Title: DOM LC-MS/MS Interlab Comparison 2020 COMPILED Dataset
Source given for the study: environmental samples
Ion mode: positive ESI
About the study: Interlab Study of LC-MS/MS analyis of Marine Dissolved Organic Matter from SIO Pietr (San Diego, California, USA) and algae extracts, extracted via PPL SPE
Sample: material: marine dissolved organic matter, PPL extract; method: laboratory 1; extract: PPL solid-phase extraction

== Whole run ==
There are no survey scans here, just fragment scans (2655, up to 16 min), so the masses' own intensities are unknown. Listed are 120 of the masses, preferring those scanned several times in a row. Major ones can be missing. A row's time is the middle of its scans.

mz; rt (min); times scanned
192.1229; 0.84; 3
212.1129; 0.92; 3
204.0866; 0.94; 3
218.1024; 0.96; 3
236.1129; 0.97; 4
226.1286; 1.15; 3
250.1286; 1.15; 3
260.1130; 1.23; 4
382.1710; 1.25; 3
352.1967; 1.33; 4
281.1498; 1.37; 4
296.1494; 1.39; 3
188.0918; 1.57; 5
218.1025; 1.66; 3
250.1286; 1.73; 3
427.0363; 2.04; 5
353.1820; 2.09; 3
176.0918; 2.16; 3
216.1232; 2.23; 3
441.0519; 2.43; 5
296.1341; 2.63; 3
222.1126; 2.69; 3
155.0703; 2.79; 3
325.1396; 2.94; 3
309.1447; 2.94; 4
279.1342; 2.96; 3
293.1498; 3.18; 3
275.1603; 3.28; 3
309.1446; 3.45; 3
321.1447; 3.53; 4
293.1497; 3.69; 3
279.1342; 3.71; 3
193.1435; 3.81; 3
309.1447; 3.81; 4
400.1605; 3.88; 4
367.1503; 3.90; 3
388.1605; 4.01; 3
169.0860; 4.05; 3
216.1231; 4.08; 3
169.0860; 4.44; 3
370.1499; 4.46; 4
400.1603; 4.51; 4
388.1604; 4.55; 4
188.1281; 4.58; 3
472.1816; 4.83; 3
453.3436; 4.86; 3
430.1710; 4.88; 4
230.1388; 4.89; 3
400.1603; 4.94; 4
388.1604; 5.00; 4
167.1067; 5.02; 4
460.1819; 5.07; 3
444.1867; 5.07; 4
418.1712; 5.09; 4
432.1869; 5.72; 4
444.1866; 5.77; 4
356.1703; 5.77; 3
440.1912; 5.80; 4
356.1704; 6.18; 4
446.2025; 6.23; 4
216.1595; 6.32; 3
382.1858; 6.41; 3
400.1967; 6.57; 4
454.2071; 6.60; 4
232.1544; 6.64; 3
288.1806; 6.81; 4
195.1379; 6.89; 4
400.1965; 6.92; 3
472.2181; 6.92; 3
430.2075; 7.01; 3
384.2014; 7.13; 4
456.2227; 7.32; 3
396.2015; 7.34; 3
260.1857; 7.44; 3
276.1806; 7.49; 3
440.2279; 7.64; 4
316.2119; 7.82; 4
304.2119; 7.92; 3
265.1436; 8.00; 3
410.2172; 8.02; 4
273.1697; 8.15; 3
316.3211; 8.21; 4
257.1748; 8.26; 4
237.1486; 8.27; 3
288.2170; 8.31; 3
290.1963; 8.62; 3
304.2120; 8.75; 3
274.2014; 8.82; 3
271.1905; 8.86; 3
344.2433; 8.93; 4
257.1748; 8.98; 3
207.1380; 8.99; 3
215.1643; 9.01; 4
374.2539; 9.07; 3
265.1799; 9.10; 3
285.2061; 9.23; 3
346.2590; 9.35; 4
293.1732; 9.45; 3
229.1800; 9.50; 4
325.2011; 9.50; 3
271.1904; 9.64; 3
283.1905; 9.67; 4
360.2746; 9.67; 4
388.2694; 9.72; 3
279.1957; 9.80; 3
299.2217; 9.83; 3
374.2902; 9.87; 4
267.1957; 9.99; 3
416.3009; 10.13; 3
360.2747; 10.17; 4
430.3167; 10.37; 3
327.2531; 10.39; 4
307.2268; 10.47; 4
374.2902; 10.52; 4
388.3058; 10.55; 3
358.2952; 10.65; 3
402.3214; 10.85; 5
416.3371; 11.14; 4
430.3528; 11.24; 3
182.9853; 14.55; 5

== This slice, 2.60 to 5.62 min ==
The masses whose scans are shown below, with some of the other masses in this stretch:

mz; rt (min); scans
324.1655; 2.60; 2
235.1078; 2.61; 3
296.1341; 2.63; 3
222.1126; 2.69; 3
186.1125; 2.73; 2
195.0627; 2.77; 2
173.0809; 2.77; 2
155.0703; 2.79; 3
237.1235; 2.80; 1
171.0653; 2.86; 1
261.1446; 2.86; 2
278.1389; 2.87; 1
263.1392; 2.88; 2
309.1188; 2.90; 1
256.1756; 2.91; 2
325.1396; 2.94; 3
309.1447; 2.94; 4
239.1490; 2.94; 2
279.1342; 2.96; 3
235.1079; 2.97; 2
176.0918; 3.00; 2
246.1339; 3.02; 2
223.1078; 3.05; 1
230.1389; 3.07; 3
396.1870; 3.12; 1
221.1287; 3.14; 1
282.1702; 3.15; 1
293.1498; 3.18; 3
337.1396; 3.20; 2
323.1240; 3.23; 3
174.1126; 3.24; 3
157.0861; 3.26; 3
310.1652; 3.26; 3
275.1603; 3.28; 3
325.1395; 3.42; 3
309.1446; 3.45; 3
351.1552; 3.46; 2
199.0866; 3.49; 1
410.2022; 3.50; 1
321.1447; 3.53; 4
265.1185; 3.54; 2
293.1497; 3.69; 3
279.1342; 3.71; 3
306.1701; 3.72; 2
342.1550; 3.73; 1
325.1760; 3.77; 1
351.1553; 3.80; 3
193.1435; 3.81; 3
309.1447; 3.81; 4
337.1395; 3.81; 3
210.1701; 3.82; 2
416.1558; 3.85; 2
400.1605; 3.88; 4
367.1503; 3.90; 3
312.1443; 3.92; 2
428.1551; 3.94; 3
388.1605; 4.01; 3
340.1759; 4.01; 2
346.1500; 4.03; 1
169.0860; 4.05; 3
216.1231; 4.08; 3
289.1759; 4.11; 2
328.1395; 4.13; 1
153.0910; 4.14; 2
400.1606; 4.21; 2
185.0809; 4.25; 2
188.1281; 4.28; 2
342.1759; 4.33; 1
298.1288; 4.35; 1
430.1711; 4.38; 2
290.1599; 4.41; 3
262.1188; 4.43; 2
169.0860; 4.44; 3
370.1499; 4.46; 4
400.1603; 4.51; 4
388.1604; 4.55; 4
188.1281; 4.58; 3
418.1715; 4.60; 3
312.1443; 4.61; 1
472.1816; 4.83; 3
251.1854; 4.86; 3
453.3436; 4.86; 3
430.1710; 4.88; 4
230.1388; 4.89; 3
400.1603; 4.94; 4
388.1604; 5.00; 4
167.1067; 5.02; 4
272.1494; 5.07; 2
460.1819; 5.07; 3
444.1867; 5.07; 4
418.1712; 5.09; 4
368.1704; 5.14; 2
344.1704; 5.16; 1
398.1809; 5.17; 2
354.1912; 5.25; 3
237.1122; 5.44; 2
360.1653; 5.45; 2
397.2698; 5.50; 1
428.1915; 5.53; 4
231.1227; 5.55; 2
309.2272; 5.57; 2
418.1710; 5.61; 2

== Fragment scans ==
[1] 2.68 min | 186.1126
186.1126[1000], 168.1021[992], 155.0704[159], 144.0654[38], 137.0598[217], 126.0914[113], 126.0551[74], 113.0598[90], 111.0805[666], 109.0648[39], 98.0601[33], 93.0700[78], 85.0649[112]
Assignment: Composition C9H16NO3+; not identified further. (p = 1.00).
Peaks: 85.0649 C5H9O+; 93.0700 C7H9+ (loss of C2H7NO3); 111.0805 C7H11O+ (loss of C2H5NO2); 113.0598 C6H9O2+ (loss of C3H7NO); 126.0551 C6H8NO2+ (loss of C3H8O); 126.0914 C7H12NO+ (loss of C2H4O2); 137.0598 C8H9O2+; 155.0704 C8H11O3+ (loss of CH5N); 168.1021 C9H14NO2+ (loss of H2O); 186.1126 precursor

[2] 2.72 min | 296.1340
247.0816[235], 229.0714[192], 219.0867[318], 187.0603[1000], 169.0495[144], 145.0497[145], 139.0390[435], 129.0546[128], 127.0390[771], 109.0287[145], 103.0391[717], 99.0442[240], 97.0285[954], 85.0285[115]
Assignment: Ion C11H22NO8+, likely [M+NH4]+ of C11H18O8; structure open. (p = 0.97).
Peaks: 85.0285 C4H5O2+; 97.0285 C5H5O2+; 99.0442 C5H7O2+; 103.0391 C4H7O3+; 109.0287 C6H5O2+; 127.0390 C6H7O3+; 129.0546 C6H9O3+; 139.0390 C7H7O3+; 145.0497 C6H9O4+; 169.0495 C8H9O4+; 187.0603 C8H11O5+; 219.0867 C9H15O6+ (loss of C2H7NO2); 229.0714 C10H13O6+; 247.0816 C10H15O7+

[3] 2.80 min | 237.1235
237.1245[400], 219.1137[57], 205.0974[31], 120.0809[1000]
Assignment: Ion C12H17N2O3+, likely [M+H]+ of C12H16N2O3; structure open. (p = 0.94). Likely class: Carboxylic acids and derivatives.
Structure candidates for C12H16N2O3 [M+H]+, most likely first: 2-(ethylcarbamoylamino)-3-phenylpropanoic acid, CCNC(=O)NC(Cc1ccccc1)C(=O)O (0.14); Ala-phe, CC(N)C(=O)NC(Cc1ccccc1)C(=O)O (0.11); beta-Ala-Phe, NCCC(=O)NC(Cc1ccccc1)C(=O)O (0.05); other (0.70)
Peaks: 120.0809 C8H10N+; 219.1137 C12H15N2O2+ (loss of H2O); 237.1245 precursor

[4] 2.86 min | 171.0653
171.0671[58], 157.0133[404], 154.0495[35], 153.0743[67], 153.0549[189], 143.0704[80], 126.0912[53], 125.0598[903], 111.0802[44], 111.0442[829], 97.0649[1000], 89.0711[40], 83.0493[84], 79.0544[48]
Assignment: Composition C8H11O4+; not identified further. (p = 1.00).
Peaks: 79.0544 C6H7+ (loss of C2H4O4); 83.0493 C5H7O+ (loss of C3H4O3); 97.0649 C6H9O+ (loss of C2H2O3); 111.0442 C6H7O2+ (loss of C2H4O2); 125.0598 C7H9O2+ (loss of CH2O2); 143.0704 C7H11O3+ (loss of CO); 153.0549 C8H9O3+ (loss of H2O); 171.0671 precursor

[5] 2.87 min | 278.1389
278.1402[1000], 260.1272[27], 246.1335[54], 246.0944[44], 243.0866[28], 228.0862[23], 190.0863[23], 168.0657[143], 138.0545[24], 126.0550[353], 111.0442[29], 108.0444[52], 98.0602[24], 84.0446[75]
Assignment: Composition C15H20NO4+; not identified further. (p = 0.99).
Peaks: 84.0446 C4H6NO+; 98.0602 C5H8NO+; 108.0444 C6H6NO+; 111.0442 C6H7O2+; 126.0550 C6H8NO2+; 138.0545 C7H8NO2+; 168.0657 C8H10NO3+; 190.0863 C11H12NO2+ (loss of C4H8O2); 278.1402 precursor

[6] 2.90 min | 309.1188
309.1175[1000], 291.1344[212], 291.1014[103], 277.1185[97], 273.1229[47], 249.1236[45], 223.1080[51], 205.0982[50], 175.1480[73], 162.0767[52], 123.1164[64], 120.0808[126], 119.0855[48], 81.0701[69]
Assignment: Low-mass fragments fit 162.0767 C6H12NO4+, 120.0808 C8H10N+, 81.0701 C6H9+. Often a marker: 120.0808 (phenylalanine immonium); isomers are possible.

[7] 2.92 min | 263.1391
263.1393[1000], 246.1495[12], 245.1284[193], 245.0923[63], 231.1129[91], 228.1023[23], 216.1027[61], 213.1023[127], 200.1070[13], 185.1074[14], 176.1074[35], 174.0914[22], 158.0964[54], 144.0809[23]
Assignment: Composition C14H19N2O3+; not identified further. (p = 1.00).
Peaks: 144.0809 C10H10N+; 158.0964 C11H12N+; 174.0914 C11H12NO+ (loss of C3H7NO2); 176.1074 C11H14NO+ (loss of C3H5NO2); 185.1074 C12H13N2+ (loss of C2H6O3); 200.1070 C13H14NO+ (loss of CH5NO2); 213.1023 C13H13N2O+; 216.1027 C13H14NO2+ (loss of CH5NO); 228.1023 C14H14NO2+ (loss of H2O + NH3); 231.1129 C13H15N2O2+ (loss of CH4O); 245.1284 C14H17N2O2+ (loss of H2O); 263.1393 precursor

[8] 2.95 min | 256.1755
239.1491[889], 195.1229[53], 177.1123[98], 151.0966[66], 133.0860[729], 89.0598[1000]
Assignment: C10H22O6, seen as [M+NH4]+; assigned to pentaethylene glycol, OCCOCCOCCOCCOCCO. (p = 0.91). Likely class: Organooxygen compounds.
Structure candidates for C10H22O6 [M+NH4]+, most likely first: pentaethylene glycol, OCCOCCOCCOCCOCCO (0.91); other (0.09)
Peaks: 89.0598 C4H9O2+; 133.0860 C6H13O3+; 151.0966 C6H15O4+; 177.1123 C8H17O4+; 195.1229 C8H19O5+ (loss of C2H7NO); 239.1491 C10H23O6+ (loss of NH3)

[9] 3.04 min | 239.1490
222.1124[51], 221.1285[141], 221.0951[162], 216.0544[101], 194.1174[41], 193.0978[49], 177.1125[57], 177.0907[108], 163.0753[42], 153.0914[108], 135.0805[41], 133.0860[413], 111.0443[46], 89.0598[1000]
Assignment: Appears at about the same time as scan 8, and together they fit one molecule, C10H22O6, as [M+NH4]+ there and [M+H]+ here. The ion is then C10H23O6+.
Peaks: 89.0598 C4H9O2+; 111.0443 C6H7O2+; 133.0860 C6H13O3+; 135.0805 C9H11O+; 153.0914 C9H13O2+; 177.1125 C8H17O4+ (loss of C2H6O2)

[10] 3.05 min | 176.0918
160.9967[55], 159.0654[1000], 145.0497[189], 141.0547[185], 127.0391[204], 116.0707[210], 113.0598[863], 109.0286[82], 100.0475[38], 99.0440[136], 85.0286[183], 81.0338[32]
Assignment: Formula C7H13NO4 ([M+H]+), rings plus double bonds: 2. No structure assigned.
Peaks: 85.0286 C4H5O2+ (loss of C3H9NO2); 99.0440 C5H7O2+ (loss of C2H7NO2); 109.0286 C6H5O2+; 113.0598 C6H9O2+ (loss of CH5NO2); 116.0707 C5H10NO2+ (loss of C2H4O2); 127.0391 C6H7O3+; 141.0547 C7H9O3+ (loss of H2O + NH3); 145.0497 C6H9O4+ (loss of CH5N); 159.0654 C7H11O4+ (loss of NH3)

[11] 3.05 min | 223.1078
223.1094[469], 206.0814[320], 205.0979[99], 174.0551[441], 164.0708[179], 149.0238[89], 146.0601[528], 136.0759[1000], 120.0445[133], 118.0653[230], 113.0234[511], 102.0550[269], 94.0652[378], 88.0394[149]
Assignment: Ion C11H15N2O3+, likely [M+H]+ of C11H14N2O3; structure open. (p = 0.97). Likely class: Organooxygen compounds.
Structure candidates for C11H14N2O3 [M+H]+, most likely first: methyl 2-amino-4-(2-aminophenyl)-4-oxobutanoate, COC(=O)C(N)CC(=O)c1ccccc1N (in silico) (0.22); other (0.78)
Peaks: 88.0394 C3H6NO2+; 94.0652 C6H8N+; 102.0550 C4H8NO2+; 113.0234 C5H5O3+; 118.0653 C8H8N+; 120.0445 C7H6NO+; 136.0759 C8H10NO+ (loss of C3H5NO2); 146.0601 C9H8NO+ (loss of C2H7NO2); 149.0238 C8H5O3+ (loss of C3H10N2); 164.0708 C9H10NO2+ (loss of C2H5NO); 174.0551 C10H8NO2+; 205.0979 C11H13N2O2+ (loss of H2O); 206.0814 C11H12NO3+ (loss of NH3); 223.1094 precursor

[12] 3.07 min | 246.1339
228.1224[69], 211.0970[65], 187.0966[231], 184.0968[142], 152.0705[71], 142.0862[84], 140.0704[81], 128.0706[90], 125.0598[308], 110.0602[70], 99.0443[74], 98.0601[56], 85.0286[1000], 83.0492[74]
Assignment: acylcarnitine; CAR 4:1;O; C11H19NO5; [M+H]+. The places of the oxygens and of any double bond are not determined.
Peaks: 83.0492 C5H7O+; 85.0286 C4H5O2+; 98.0601 C5H8NO+; 99.0443 C5H7O2+; 110.0602 C6H8NO+; 125.0598 C7H9O2+; 128.0706 C6H10NO2+; 140.0704 C7H10NO2+; 142.0862 C7H12NO2+; 152.0705 C8H10NO2+; 184.0968 C9H14NO3+ (loss of C2H6O2); 187.0966 C9H15O4+ (loss of C2H5NO); 211.0970 C11H15O4+ (loss of H2O + NH3); 228.1224 C11H18NO4+ (loss of H2O)

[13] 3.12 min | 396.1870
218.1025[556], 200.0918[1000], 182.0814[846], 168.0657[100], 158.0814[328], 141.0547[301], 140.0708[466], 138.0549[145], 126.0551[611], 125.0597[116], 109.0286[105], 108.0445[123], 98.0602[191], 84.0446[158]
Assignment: Ion C16H30NO10+, likely [M+H]+ of C16H29NO10; structure open. (p = 0.96). Likely class: Organooxygen compounds.
Peaks: 84.0446 C4H6NO+; 98.0602 C5H8NO+; 108.0445 C6H6NO+; 109.0286 C6H5O2+; 125.0597 C7H9O2+; 126.0551 C6H8NO2+; 138.0549 C7H8NO2+; 140.0708 C7H10NO2+; 141.0547 C7H9O3+; 158.0814 C7H12NO3+; 168.0657 C8H10NO3+; 182.0814 C9H12NO3+; 200.0918 C9H14NO4+; 218.1025 C9H16NO5+

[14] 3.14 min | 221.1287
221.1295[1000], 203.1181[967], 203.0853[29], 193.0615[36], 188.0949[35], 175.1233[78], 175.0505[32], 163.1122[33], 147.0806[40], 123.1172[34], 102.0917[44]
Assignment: Ion C12H17N2O2+, likely [M+H]+ of C12H16N2O2; structure open. (p = 0.77).
Peaks: 102.0917 C5H12NO+; 147.0806 C10H11O+ (loss of C2H6N2O); 175.1233 C11H15N2+ (loss of CH2O2); 203.1181 C12H15N2O+ (loss of H2O); 221.1295 precursor

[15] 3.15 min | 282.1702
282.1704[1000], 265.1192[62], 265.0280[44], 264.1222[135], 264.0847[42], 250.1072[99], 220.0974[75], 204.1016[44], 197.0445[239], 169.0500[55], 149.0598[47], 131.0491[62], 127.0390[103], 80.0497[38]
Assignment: Ion C15H24NO4+, likely [M+H]+ of C15H23NO4; structure open.

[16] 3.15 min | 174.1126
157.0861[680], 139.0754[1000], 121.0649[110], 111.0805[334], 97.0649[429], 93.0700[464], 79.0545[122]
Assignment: Ion C8H16NO3+, likely [M+NH4]+ of C8H12O3; structure open. (p = 0.93).
Peaks: 79.0545 C6H7+; 93.0700 C7H9+; 97.0649 C6H9O+ (loss of C2H7NO2); 111.0805 C7H11O+ (loss of CH5NO2); 121.0649 C8H9O+ (loss of 2 H2O + NH3); 139.0754 C8H11O2+ (loss of H2O + NH3); 157.0861 C8H13O3+ (loss of NH3)

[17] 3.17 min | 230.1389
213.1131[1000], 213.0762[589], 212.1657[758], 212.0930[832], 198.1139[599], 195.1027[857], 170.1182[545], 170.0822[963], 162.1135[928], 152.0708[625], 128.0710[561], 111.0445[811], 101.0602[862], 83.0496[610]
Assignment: Composition C11H20NO4+; not identified further. (p = 0.96).
Peaks: 83.0496 C5H7O+; 101.0602 C5H9O2+; 111.0445 C6H7O2+; 152.0708 C8H10NO2+; 162.1135 C7H16NO3+ (loss of C4H4O); 170.0822 C8H12NO3+ (loss of C3H8O); 170.1182 C9H16NO2+ (loss of C2H4O2); 195.1027 C11H15O3+ (loss of H2O + NH3); 213.1131 C11H17O4+ (loss of NH3)

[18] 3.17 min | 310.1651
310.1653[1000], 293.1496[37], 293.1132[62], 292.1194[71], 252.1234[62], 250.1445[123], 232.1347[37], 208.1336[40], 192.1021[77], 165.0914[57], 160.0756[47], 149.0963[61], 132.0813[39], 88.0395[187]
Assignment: Composition C16H24NO5+; not identified further. (p = 1.00).
Peaks: 88.0395 C3H6NO2+; 132.0813 C9H10N+; 149.0963 C10H13O+; 160.0756 C10H10NO+; 165.0914 C10H13O2+; 192.1021 C11H14NO2+; 208.1336 C12H18NO2+; 250.1445 C14H20NO3+ (loss of C2H4O2); 252.1234 C13H18NO4+ (loss of C3H6O); 310.1653 precursor

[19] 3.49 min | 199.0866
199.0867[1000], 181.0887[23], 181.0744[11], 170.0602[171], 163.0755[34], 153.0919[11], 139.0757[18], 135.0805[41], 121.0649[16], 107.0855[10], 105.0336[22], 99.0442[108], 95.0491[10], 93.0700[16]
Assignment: Ion C12H11N2O+, likely [M+H]+ of C12H10N2O; structure open.

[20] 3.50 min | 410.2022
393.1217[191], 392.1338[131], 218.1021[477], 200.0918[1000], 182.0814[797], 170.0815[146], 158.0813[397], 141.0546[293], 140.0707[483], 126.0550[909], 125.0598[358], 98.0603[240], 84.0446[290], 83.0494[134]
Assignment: Ranked ion formulas (unconfirmed): C17H32NO10+, score 0.86. Assuming C17H32NO10+: fragments: 218.1021 C9H16NO5+, 200.0918 C9H14NO4+, 182.0814 C9H12NO3+, 170.0815 C8H12NO3+, 158.0813 C7H12NO3+, 141.0546 C7H9O3+, 125.0598 C7H9O2+, 83.0494 C5H7O+.

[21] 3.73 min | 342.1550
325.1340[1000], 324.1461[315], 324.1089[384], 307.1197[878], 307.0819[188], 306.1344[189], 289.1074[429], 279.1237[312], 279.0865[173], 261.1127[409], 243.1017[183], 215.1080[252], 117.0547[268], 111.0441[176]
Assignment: Mass differences fit 2 H2O to 306.1344. Low-mass fragments fit 117.0547 C5H9O3+, 111.0441 C6H7O2+.

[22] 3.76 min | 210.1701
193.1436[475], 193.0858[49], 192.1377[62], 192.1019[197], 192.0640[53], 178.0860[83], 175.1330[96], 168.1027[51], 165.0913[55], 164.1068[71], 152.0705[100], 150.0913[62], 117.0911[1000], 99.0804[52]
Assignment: Ion C9H24NO4+, likely [M+NH4]+ of C9H20O4; structure open. (p = 0.89). Likely class: Organooxygen compounds. This scan alone may not settle the call.
Peaks: 99.0804 C6H11O+; 117.0911 C6H13O2+; 175.1330 C9H19O3+ (loss of H2O + NH3); 193.1436 C9H21O4+ (loss of NH3)

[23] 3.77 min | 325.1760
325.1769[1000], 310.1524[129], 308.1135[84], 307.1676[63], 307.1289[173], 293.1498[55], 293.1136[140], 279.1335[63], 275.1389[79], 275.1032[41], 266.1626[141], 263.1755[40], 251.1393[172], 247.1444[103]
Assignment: Tentative composition C16H25N2O5+. (p = 0.69).
Peaks: 247.1444 C14H19N2O2+ (loss of C2H6O3); 251.1393 C13H19N2O3+ (loss of C3H6O2); 263.1755 C15H23N2O2+ (loss of CH2O3); 266.1626 C14H22N2O3+•; 275.1389 C15H19N2O3+; 279.1335 C14H19N2O4+ (loss of C2H6O); 293.1498 C15H21N2O4+ (loss of CH4O); 310.1524 C15H22N2O5+•; 325.1769 precursor

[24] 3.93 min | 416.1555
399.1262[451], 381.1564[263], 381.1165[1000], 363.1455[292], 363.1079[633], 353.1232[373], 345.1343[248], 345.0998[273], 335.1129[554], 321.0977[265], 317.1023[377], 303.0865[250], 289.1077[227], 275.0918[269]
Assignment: Ion C18H26NO10+, likely [M+NH4]+ of C18H22O10; structure open. (p = 0.96).
Peaks: 275.0918 C15H15O5+; 289.1077 C16H17O5+; 303.0865 C16H15O6+; 317.1023 C17H17O6+; 321.0977 C16H17O7+; 335.1129 C17H19O7+; 353.1232 C17H21O8+ (loss of CH5NO2); 363.1079 C18H19O8+ (loss of 2 H2O + NH3)

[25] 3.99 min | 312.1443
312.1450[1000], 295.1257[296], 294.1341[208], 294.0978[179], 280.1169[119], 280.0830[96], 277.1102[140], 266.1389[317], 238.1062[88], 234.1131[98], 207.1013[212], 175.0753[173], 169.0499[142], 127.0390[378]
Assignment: Ion C15H22NO6+, likely [M+H]+ of C15H21NO6; structure open. (p = 0.78).
Structure candidates for C15H21NO6 [M+H]+, most likely first: Domoic acid, CC(=CC=CC(C)C(=O)O)C1CNC(C(=O)O)C1CC(=O)O (0.16); other (0.84)
Peaks: 127.0390 C6H7O3+; 169.0499 C8H9O4+; 175.0753 C11H11O2+; 207.1013 C12H15O3+; 234.1131 C13H16NO3+ (loss of C2H6O3); 266.1389 C14H20NO4+ (loss of CH2O2); 294.1341 C15H20NO5+ (loss of H2O); 312.1450 precursor

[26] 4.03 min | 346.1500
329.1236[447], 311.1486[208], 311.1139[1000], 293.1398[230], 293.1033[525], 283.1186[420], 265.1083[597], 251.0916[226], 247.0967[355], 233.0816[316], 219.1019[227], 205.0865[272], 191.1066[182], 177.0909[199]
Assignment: Ion C15H24NO8+, likely [M+NH4]+ of C15H20O8; structure open. (p = 0.96).
Peaks: 177.0909 C11H13O2+; 191.1066 C12H15O2+; 205.0865 C12H13O3+; 219.1019 C13H15O3+; 233.0816 C13H13O4+; 247.0967 C14H15O4+; 251.0916 C13H15O5+; 283.1186 C14H19O6+ (loss of CH5NO2); 329.1236 C15H21O8+ (loss of NH3)

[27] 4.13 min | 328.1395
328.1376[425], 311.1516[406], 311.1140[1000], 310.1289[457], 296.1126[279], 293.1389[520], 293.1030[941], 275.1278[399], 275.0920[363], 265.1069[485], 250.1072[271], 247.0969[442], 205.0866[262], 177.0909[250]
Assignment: Composition C15H22NO7+; not identified further. (p = 1.00).
Peaks: 177.0909 C11H13O2+; 205.0866 C12H13O3+; 247.0969 C14H15O4+; 250.1072 C13H16NO4+ (loss of C2H6O3); 265.1069 C14H17O5+ (loss of CH5NO2); 275.0920 C15H15O5+ (loss of 2 H2O + NH3); 293.1030 C15H17O6+ (loss of H2O + NH3); 296.1126 C14H18NO6+ (loss of CH4O); 310.1289 C15H20NO6+ (loss of H2O); 328.1376 precursor

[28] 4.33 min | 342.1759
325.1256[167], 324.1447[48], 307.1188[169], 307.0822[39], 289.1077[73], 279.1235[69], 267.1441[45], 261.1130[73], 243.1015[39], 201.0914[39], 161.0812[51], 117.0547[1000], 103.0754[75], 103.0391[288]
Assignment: Tentatively COC(=O)COCCOCCOCCOCCOCC(=O)O or a related isomer (C13H24O9, [M+NH4]+). (p = 0.50). Likely class: Carboxylic acids and derivatives.
Structure candidates for C13H24O9 [M+NH4]+, most likely first: COC(=O)COCCOCCOCCOCCOCC(=O)O (0.24); other (0.76)
Peaks: 103.0391 C4H7O3+; 103.0754 C5H11O2+; 117.0547 C5H9O3+; 161.0812 C7H13O4+; 267.1441 C11H23O7+ (loss of C2H5NO2)

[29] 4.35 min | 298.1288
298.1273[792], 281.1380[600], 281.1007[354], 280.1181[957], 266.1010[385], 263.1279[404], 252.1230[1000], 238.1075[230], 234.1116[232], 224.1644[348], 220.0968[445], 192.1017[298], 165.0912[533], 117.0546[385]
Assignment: Ion C14H20NO6+, likely [M+H]+ of C14H19NO6; structure open. (p = 0.87).
Peaks: 117.0546 C5H9O3+; 165.0912 C10H13O2+; 192.1017 C11H14NO2+; 220.0968 C12H14NO3+ (loss of C2H6O3); 238.1075 C12H16NO4+ (loss of C2H4O2); 252.1230 C13H18NO4+ (loss of CH2O2); 280.1181 C14H18NO5+ (loss of H2O); 298.1273 precursor

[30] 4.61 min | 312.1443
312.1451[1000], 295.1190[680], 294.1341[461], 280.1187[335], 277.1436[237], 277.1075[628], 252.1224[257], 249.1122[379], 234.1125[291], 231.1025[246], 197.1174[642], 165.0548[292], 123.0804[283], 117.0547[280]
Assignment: Composition C15H22NO6+; not identified further. (p = 0.99).
Peaks: 117.0547 C5H9O3+; 123.0804 C8H11O+; 165.0548 C9H9O3+; 197.1174 C11H17O3+; 231.1025 C14H15O3+; 234.1125 C13H16NO3+ (loss of C2H6O3); 249.1122 C14H17O4+ (loss of CH5NO2); 252.1224 C13H18NO4+ (loss of C2H4O2); 277.1075 C15H17O5+ (loss of H2O + NH3); 280.1187 C14H18NO5+ (loss of CH4O); 294.1341 C15H20NO5+ (loss of H2O); 312.1451 precursor

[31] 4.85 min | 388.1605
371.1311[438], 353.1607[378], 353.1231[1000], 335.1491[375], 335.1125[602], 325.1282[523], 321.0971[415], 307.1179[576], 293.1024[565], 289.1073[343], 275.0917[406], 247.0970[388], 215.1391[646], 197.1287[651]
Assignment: Composition C17H26NO9+; not identified further. (p = 0.99).
Peaks: 247.0970 C14H15O4+; 275.0917 C15H15O5+; 289.1073 C16H17O5+; 293.1024 C15H17O6+; 307.1179 C16H19O6+; 321.0971 C16H17O7+; 325.1282 C16H21O7+ (loss of CH5NO2); 335.1125 C17H19O7+ (loss of 2 H2O + NH3); 353.1231 C17H21O8+ (loss of H2O + NH3)

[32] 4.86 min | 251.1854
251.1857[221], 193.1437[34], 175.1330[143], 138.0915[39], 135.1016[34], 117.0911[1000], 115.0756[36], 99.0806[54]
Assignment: Composition C12H27O5+; not identified further. (p = 1.00). Likely class: Organooxygen compounds.
Peaks: 99.0806 C6H11O+; 117.0911 C6H13O2+; 175.1330 C9H19O3+ (loss of C3H8O2); 251.1857 precursor

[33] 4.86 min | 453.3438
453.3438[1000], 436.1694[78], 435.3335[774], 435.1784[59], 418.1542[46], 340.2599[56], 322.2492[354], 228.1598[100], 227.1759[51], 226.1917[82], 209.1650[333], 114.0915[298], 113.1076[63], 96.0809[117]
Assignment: Composition C24H45N4O4+; not identified further. (p = 0.99). Likely class: Lactams.
Peaks: 96.0809 C6H10N+; 113.1076 C6H13N2+; 114.0915 C6H12NO+; 209.1650 C12H21N2O+; 226.1917 C12H24N3O+; 227.1759 C12H23N2O2+; 228.1598 C12H22NO3+; 322.2492 C18H32N3O2+; 340.2599 C18H34N3O3+; 435.3335 C24H43N4O3+ (loss of H2O); 453.3438 precursor

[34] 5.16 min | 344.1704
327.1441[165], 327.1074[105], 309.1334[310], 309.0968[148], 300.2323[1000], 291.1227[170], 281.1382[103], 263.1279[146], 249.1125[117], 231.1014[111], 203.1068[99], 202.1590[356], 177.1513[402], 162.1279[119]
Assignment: Composition C16H26NO7+; not identified further. (p = 1.00).
Peaks: 162.1279 C11H16N+; 177.1513 C12H19N+•; 202.1590 C14H20N+; 203.1068 C13H15O2+; 231.1014 C14H15O3+; 249.1125 C14H17O4+; 263.1279 C15H19O4+; 281.1382 C15H21O5+ (loss of CH5NO2); 291.1227 C16H19O5+ (loss of 2 H2O + NH3); 309.1334 C16H21O6+ (loss of H2O + NH3); 327.1441 C16H23O7+ (loss of NH3)

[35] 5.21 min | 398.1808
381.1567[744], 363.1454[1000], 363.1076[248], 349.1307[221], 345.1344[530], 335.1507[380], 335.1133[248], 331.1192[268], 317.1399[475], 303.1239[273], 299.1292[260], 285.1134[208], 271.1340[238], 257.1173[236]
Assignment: Ion C19H28NO8+, likely [M+NH4]+ of C19H24O8; structure open.

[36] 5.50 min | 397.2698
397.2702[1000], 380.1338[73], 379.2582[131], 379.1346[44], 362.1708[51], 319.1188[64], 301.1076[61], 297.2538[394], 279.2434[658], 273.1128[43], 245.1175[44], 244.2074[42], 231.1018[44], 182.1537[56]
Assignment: Ion C21H37N2O5+, likely [M+H]+ of C21H36N2O5; structure open. This scan alone may not settle the call. (p = 0.80).
Peaks: 182.1537 C11H20NO+; 279.2434 C17H31N2O+; 297.2538 C17H33N2O2+; 397.2702 precursor

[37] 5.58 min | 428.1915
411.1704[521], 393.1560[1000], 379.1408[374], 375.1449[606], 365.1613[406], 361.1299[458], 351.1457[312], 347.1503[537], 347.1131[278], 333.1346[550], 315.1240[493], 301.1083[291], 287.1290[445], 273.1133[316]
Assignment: Ion C20H30NO9+, likely [M+NH4]+ of C20H26O9; structure open.

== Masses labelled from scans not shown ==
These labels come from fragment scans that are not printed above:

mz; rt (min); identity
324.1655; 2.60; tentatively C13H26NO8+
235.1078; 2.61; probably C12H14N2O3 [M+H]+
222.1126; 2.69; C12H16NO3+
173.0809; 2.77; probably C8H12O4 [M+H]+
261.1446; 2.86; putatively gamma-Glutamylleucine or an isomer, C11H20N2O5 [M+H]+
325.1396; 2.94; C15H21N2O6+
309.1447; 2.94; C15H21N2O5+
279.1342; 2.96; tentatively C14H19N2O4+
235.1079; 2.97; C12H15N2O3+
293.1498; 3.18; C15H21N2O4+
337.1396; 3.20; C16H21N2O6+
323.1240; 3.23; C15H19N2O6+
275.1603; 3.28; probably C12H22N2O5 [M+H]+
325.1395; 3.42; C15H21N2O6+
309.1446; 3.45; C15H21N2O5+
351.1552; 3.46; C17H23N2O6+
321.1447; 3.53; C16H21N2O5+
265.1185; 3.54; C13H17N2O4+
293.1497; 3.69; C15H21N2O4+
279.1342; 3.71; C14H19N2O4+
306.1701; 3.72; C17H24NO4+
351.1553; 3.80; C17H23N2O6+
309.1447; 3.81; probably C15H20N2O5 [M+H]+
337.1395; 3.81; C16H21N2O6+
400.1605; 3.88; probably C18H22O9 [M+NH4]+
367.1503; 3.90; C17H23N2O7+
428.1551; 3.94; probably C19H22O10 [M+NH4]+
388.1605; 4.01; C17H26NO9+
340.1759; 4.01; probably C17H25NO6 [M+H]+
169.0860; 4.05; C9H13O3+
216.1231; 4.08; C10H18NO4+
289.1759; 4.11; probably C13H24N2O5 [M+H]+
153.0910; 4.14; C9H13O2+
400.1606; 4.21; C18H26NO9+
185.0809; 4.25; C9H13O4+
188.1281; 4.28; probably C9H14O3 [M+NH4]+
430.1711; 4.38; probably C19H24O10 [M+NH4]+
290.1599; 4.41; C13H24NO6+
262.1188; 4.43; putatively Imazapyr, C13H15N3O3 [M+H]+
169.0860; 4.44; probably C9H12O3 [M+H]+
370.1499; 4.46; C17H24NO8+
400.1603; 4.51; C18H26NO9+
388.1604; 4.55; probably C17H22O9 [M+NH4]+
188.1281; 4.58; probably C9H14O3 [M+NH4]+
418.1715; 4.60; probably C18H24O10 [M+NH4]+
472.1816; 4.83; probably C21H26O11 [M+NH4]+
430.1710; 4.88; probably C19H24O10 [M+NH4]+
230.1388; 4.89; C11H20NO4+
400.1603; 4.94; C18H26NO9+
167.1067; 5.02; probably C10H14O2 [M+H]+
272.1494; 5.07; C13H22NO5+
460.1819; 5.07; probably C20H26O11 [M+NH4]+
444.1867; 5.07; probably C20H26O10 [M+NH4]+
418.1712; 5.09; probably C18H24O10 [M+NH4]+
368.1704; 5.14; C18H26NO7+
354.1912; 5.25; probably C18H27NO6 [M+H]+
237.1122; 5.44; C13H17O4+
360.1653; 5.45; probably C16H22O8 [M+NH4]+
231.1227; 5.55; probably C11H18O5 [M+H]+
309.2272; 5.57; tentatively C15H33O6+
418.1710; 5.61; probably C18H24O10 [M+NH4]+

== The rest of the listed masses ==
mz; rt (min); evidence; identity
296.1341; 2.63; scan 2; probably C11H18O8 [M+NH4]+
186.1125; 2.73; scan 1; C9H16NO3+
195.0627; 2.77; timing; probably [M+Na]+ of the molecule that gives 173.0809 (C8H12O4)
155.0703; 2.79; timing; probably [M+H-H2O]+ of the molecule that gives 173.0809 (C8H12O4)
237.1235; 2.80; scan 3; probably C12H16N2O3 [M+H]+
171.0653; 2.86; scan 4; C8H11O4+
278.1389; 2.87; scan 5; C15H20NO4+
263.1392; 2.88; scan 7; C14H19N2O3+
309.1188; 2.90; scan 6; unlabelled
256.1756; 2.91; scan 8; pentaethylene glycol, C10H22O6 [M+NH4]+, usually a lab contaminant
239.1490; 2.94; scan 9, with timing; probably [M+H]+ of the molecule that gives 256.1756 (pentaethylene glycol), usually a lab contaminant
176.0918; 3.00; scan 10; probably C7H13NO4 [M+H]+
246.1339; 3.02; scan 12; CAR 4:1;O, C11H19NO5 [M+H]+
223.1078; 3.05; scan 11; probably C11H14N2O3 [M+H]+
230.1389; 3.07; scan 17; C11H20NO4+
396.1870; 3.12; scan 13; probably C16H29NO10 [M+H]+
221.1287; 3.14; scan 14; probably C12H16N2O2 [M+H]+
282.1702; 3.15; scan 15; probably C15H23NO4 [M+H]+
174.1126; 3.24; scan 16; probably C8H12O3 [M+NH4]+
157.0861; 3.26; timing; probably [M+H]+ of the molecule that gives 174.1126 (C8H12O3)
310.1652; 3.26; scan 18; C16H24NO5+
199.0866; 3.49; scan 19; probably C12H10N2O [M+H]+
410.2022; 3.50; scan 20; unlabelled
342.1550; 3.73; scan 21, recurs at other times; unlabelled (perhaps background, or a peak's tail)
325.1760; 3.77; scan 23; tentatively C16H25N2O5+
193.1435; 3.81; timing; probably [M+H]+ of the molecule that gives 210.1701 (C9H20O4)
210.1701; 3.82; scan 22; probably C9H20O4 [M+NH4]+
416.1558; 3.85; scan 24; probably C18H22O10 [M+NH4]+
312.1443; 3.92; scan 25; probably C15H21NO6 [M+H]+
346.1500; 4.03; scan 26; probably C15H20O8 [M+NH4]+
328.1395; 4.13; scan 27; C15H22NO7+
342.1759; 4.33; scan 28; tentatively COC(=O)COCCOCCOCCOCCOCC(=O)O or an isomer, C13H24O9 [M+NH4]+, usually a lab contaminant
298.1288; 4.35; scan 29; probably C14H19NO6 [M+H]+
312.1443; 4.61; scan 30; C15H22NO6+
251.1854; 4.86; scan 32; C12H27O5+
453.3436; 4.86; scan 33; C24H45N4O4+
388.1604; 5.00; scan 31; C17H26NO9+
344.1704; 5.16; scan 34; C16H26NO7+
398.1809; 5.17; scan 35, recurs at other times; probably C19H24O8 [M+NH4]+ (perhaps background, or a peak's tail)
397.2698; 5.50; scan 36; probably C21H36N2O5 [M+H]+
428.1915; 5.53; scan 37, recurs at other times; probably C20H26O9 [M+NH4]+ (perhaps background, or a peak's tail)

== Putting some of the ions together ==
- At 2.77 min, 3 masses probably come from one molecule, C8H12O4: 173.0809 [M+H]+, 195.0627 [M+Na]+ and 155.0703 [M+H-H2O]+.
- At 2.91 min, 2 masses probably come from one molecule, pentaethylene glycol (C10H22O6), usually a lab contaminant: 256.1756 [M+NH4]+ and 239.1490 [M+H]+.
- At 3.24 min, 2 masses probably come from one molecule, C8H12O3: 174.1126 [M+NH4]+ and 157.0861 [M+H]+.
- At 3.82 min, 2 masses probably come from one molecule, C9H20O4: 210.1701 [M+NH4]+ and 193.1435 [M+H]+.